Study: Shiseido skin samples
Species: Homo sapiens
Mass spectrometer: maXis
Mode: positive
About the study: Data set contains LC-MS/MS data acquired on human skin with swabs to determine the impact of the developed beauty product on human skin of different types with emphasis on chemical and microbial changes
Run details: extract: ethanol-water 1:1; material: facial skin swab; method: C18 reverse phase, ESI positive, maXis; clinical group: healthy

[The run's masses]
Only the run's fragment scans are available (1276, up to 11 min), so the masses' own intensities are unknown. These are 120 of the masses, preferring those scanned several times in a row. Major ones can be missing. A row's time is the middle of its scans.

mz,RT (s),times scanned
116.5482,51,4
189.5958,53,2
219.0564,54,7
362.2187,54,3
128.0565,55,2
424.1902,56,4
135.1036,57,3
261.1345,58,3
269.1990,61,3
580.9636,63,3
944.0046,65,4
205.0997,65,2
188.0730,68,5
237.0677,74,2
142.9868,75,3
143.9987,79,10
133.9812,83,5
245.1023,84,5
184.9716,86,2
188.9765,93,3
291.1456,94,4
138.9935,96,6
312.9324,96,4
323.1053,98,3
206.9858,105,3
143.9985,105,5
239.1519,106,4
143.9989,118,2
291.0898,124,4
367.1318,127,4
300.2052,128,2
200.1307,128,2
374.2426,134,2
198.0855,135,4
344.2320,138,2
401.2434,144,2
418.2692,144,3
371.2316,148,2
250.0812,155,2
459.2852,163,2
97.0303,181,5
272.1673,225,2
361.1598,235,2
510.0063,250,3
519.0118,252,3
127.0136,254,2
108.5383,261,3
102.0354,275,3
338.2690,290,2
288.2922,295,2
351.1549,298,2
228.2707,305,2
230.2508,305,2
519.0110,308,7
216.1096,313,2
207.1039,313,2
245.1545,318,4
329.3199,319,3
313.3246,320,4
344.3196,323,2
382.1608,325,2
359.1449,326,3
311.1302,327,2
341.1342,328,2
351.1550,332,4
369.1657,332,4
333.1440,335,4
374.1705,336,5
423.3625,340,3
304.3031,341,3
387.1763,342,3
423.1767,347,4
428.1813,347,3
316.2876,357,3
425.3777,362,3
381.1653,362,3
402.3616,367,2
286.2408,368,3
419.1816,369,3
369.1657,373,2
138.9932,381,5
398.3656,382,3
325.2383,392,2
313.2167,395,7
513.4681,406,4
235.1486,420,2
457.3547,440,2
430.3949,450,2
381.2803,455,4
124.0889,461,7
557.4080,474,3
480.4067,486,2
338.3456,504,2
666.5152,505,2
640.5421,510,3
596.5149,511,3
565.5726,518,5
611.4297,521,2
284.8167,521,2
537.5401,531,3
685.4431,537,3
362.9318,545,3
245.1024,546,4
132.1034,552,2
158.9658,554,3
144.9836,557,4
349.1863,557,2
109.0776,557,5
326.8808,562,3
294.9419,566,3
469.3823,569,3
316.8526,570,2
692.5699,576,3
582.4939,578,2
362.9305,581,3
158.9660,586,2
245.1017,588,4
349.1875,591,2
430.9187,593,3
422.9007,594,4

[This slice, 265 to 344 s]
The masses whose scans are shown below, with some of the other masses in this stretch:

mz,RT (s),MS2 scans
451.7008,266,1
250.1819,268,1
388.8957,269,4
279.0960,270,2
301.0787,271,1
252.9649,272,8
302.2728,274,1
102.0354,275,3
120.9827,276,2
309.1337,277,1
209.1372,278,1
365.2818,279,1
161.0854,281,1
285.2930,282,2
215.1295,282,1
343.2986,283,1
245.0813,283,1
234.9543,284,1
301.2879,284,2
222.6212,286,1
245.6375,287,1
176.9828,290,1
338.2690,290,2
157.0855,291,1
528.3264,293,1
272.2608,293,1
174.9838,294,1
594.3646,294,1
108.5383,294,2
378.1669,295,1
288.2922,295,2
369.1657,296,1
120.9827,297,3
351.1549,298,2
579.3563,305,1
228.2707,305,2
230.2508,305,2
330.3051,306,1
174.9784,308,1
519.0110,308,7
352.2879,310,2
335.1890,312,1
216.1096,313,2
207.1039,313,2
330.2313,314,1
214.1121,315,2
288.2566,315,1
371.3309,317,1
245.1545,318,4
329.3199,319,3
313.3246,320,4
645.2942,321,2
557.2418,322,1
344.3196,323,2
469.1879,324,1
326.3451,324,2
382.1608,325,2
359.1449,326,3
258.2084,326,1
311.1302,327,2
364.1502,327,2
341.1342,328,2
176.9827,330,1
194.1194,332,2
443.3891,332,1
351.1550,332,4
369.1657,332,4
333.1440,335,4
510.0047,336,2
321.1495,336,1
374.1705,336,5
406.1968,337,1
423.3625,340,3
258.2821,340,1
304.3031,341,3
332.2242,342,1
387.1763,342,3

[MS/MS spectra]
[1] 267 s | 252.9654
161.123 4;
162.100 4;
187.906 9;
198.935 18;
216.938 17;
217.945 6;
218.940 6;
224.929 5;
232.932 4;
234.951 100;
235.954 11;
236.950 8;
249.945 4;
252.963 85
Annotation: Reads as inorganic or metal-containing ion. Estimated probability 0.80.

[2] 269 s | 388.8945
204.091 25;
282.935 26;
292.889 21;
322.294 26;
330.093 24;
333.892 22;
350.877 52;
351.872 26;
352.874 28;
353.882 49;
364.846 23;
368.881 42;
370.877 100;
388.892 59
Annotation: Mass differences fit 2 H2O to 352.874. No confident formula. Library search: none.

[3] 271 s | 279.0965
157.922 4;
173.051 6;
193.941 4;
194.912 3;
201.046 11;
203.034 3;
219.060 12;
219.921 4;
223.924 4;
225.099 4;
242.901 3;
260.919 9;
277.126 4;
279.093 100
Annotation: Ion formula probably C18H16OP+. A better scan would help confirm this.

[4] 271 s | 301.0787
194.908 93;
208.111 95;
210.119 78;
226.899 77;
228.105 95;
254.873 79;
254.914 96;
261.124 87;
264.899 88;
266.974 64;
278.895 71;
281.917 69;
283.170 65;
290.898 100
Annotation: Ion formula probably C18H15NaOP+. This ion alone may not settle the call. Much of the strong signal is not assigned to this ion.

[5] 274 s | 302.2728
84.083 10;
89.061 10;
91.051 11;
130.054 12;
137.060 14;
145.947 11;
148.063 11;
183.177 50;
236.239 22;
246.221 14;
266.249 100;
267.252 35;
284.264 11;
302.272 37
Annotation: Ion formula probably C17H36NO3+. A better scan would help confirm this. Estimated probability 0.71.
Chance of each structure for C17H35NO3 [M+H]+:
  2-dodecyl-5-(hydroxymethyl)pyrrolidine-3,4-diol, CCCCCCCCCCCCC1NC(CO)C(O)C1O 0.07
  2-(1-hydroxytridecyl)pyrrolidine-3,4-diol, CCCCCCCCCCCCC(O)C1NCC(O)C1O 0.04
  other 0.89
Peak formulas, by exact mass:
  183.177: C12H23O+
  236.239: C16H30N+
  266.249: C17H32NO+
  302.272: C17H36NO3+ precursor

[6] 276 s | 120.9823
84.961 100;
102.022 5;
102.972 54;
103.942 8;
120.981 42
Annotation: Reads as inorganic or metal-containing ion. A better scan would help confirm this. Estimated probability 0.69.

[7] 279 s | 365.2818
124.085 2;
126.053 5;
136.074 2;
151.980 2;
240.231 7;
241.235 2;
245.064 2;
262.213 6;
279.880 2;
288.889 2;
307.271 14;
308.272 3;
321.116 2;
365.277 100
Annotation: [M+Na]+ of C19H38N2O3: Lauramidopropyl betaine, CCCCCCCCCCCC(=O)NCCC[N+](C)(C)CC(=O)[O-], or an isomer much like it. A better scan would help confirm this. Estimated probability 0.93.
Peak formulas, by exact mass:
  126.053: C4H9NNaO2+
  240.231: C15H30NO+
  262.213: C15H29NNaO+
  307.271: C17H36N2NaO+
  365.277: C19H38N2NaO3+ precursor

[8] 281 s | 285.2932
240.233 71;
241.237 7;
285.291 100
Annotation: [M+H]+ of C17H36N2O; probably N-[3-(Dimethylamino)propyl]dodecanamide, CCCCCCCCCCCC(=O)NCCCN(C)C or a near isomer. Estimated probability 0.90. Class: Fatty Acyls.
Peak formulas, by exact mass:
  240.233: C15H30NO+
  285.291: C17H37N2O+ precursor

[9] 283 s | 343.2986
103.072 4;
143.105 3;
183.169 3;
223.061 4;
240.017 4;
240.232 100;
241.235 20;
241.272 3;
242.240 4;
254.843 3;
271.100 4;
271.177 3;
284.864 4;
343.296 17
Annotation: Elutes with scan 7, and the two masses fit one molecule, C19H38N2O3, as [M+Na]+ there and [M+H]+ here. That would make the ion C19H39N2O3+.
Peak formulas, by exact mass:
  240.232: C15H30NO+
  343.296: C19H39N2O3+ precursor

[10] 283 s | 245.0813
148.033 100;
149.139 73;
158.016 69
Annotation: Ion formula probably C12H14NaO4+. This ion alone may not settle the call.

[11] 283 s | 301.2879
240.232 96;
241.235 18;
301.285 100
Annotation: [M+H]+ of C17H36N2O2; probably lauramidopropyl dimethylamine oxide, CCCCCCCCCCCC(=O)NCCC[N+](C)(C)[O-] or a near isomer. Estimated probability 0.76. Class: Fatty Acyls.
Peak formulas, by exact mass:
  240.232: C15H30NO+
  301.285: C17H37N2O2+ precursor

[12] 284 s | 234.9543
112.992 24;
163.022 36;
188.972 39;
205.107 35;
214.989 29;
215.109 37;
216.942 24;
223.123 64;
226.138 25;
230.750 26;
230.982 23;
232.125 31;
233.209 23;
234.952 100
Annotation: Mass differences fit H2O to 216.942. No confident formula. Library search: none.

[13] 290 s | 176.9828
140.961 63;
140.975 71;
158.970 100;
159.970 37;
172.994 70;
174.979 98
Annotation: Reads as inorganic or metal-containing ion. A better scan would help confirm this. Estimated probability 0.75.

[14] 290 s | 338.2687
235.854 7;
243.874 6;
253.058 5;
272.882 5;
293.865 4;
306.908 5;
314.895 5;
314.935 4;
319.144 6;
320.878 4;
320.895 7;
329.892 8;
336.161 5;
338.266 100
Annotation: Ion formula probably C18H37NNaO3+. This ion alone may not settle the call.

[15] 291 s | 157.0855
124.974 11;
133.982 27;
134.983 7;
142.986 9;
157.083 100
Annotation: Reads as inorganic or metal-containing ion. Estimated probability 0.80.

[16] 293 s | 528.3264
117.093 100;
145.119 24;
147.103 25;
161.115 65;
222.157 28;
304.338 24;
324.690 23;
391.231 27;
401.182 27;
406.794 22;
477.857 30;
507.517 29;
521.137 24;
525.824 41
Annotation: No confident formula. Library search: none.

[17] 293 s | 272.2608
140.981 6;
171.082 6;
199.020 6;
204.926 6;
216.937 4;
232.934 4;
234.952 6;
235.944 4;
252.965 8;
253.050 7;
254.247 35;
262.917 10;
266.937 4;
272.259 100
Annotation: Ion formula C16H34NO2+; adduct and structure open. A better scan would help confirm this.

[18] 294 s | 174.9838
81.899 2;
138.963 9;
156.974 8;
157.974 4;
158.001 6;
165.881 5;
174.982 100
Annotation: Reads as inorganic or metal-containing ion. Estimated probability 0.80.

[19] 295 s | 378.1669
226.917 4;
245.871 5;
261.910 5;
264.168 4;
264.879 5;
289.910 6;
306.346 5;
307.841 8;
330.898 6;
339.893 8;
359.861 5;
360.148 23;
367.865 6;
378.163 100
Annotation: Ion formula probably C21H26ClFNO2+. A better scan would help confirm this.

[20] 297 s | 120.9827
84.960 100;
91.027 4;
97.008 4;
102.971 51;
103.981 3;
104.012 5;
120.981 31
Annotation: Reads as inorganic or metal-containing ion. A better scan would help confirm this. Estimated probability 0.75.

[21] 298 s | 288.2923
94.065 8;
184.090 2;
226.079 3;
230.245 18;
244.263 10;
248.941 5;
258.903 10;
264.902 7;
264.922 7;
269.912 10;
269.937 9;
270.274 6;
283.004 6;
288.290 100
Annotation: Ion formula probably C17H38NO2+. A better scan would help confirm this.

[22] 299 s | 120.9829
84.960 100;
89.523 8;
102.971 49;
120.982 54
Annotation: Reads as inorganic or metal-containing ion. A better scan would help confirm this. Estimated probability 0.72.

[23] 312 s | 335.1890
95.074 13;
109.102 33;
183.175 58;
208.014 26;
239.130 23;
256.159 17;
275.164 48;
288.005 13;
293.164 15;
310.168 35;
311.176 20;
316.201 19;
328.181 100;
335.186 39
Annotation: No confident formula. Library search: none.

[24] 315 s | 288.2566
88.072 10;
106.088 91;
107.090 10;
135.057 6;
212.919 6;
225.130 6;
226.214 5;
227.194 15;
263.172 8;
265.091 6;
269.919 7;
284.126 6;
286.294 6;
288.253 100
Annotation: [M+H]+ of C16H33NO3; a weak lead is Lauryl diethanolamide, CCCCCCCCCCCC(=O)N(CCO)CCO or something close to it. Estimated probability 0.60.
Chance of each structure for C16H33NO3 [M+H]+:
  Lauryl diethanolamide, CCCCCCCCCCCC(=O)N(CCO)CCO 0.39
  other 0.61
Peak formulas, by exact mass:
  106.088: C4H12NO2+
  288.253: C16H34NO3+ precursor

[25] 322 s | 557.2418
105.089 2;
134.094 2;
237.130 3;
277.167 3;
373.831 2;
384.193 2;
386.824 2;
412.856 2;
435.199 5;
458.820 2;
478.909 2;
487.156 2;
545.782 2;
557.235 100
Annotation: Ranked ion formulas (unconfirmed): C30H37O10+ 0.08. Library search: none.

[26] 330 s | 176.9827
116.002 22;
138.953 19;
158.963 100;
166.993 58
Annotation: Reads as inorganic or metal-containing ion. A better scan would help confirm this. Estimated probability 0.74.

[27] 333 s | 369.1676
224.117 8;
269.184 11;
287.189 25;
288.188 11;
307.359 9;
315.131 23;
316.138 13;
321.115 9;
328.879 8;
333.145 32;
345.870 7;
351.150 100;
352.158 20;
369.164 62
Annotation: Ion formula probably C20H26NaO5+. Much of the strong signal is not assigned to this ion.

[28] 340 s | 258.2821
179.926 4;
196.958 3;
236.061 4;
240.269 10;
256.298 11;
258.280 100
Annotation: Ion formula probably C16H36NO+. A better scan would help confirm this.

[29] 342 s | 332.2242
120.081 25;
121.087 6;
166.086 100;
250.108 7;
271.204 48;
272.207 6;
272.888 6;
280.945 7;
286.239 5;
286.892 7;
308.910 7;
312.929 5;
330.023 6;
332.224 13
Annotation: Ion formula probably C20H30NO3+. Estimated probability 0.82. Class: Carboxylic acids and derivatives.
Peak formulas, by exact mass:
  120.081: C8H10N+
  166.086: C9H12NO2+
  271.204: C19H27O+
  332.224: C20H30NO3+ precursor

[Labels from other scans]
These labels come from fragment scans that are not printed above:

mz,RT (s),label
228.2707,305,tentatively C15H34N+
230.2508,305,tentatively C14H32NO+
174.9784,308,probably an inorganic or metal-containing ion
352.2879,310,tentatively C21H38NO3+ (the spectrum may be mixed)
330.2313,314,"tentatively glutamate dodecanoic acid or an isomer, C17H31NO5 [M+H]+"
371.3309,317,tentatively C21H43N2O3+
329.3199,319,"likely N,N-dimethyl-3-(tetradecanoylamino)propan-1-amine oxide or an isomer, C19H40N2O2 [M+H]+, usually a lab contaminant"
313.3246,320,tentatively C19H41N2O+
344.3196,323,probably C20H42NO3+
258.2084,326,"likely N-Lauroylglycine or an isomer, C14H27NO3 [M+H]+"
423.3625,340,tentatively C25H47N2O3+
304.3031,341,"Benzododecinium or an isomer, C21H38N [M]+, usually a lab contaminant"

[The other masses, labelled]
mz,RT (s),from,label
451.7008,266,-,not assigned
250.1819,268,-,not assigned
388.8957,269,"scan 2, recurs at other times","not assigned (perhaps background, or a peak's tail)"
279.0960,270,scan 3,tentatively C18H16OP+
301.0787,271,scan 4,tentatively C18H15NaOP+ (the spectrum may be mixed)
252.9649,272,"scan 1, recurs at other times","probably an inorganic or metal-containing ion (perhaps background, or a peak's tail)"
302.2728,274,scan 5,tentatively C17H36NO3+
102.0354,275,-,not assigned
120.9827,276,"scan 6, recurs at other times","probably an inorganic or metal-containing ion (perhaps background, or a peak's tail)"
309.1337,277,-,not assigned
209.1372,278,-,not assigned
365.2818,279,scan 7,"likely Lauramidopropyl betaine or an isomer, C19H38N2O3 [M+Na]+, usually a lab contaminant"
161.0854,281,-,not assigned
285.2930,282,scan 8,"likely N-[3-(Dimethylamino)propyl]dodecanamide or an isomer, C17H36N2O [M+H]+, usually a lab contaminant"
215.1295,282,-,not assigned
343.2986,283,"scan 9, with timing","probably [M+H]+ of the molecule that gives 365.2818 (likely Lauramidopropyl betaine or an isomer), usually a lab contaminant"
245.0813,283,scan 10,tentatively C12H14NaO4+
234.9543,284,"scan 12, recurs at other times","not assigned (perhaps background, or a peak's tail)"
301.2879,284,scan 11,"likely lauramidopropyl dimethylamine oxide or an isomer, C17H36N2O2 [M+H]+, usually a lab contaminant"
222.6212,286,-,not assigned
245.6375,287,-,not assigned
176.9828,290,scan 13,probably an inorganic or metal-containing ion
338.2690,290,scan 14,tentatively C18H37NNaO3+
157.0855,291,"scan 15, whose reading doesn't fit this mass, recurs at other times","not assigned (perhaps background, or a peak's tail)"
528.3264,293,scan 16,not assigned
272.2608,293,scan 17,probably C16H34NO2+
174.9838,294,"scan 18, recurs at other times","probably an inorganic or metal-containing ion (perhaps background, or a peak's tail)"
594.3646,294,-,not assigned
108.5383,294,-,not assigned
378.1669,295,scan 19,tentatively C21H26ClFNO2+
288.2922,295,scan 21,tentatively C17H38NO2+
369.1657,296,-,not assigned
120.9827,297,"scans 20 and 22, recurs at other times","probably an inorganic or metal-containing ion (perhaps background, or a peak's tail)"
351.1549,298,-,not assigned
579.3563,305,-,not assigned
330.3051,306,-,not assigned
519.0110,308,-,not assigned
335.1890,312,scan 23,not assigned
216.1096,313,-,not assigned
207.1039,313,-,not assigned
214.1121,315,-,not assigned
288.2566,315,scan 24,"tentatively Lauryl diethanolamide or an isomer, C16H33NO3 [M+H]+, usually a lab contaminant"
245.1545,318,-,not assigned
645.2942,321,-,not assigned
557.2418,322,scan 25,not assigned
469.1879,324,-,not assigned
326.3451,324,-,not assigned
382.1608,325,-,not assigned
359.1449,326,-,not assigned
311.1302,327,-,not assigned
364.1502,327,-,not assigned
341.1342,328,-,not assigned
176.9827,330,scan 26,probably an inorganic or metal-containing ion
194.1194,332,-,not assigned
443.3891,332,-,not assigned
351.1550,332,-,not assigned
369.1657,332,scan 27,tentatively C20H26NaO5+ (the spectrum may be mixed)
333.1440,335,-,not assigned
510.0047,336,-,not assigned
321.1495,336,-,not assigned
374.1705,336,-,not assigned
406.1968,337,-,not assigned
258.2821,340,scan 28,tentatively C16H36NO+
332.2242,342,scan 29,tentatively C20H30NO3+
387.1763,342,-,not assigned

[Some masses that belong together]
- At 279 s, 2 masses probably come from one molecule, likely Lauramidopropyl betaine or an isomer (C19H38N2O3), usually a lab contaminant: 365.2818 [M+Na]+ and 343.2986 [M+H]+.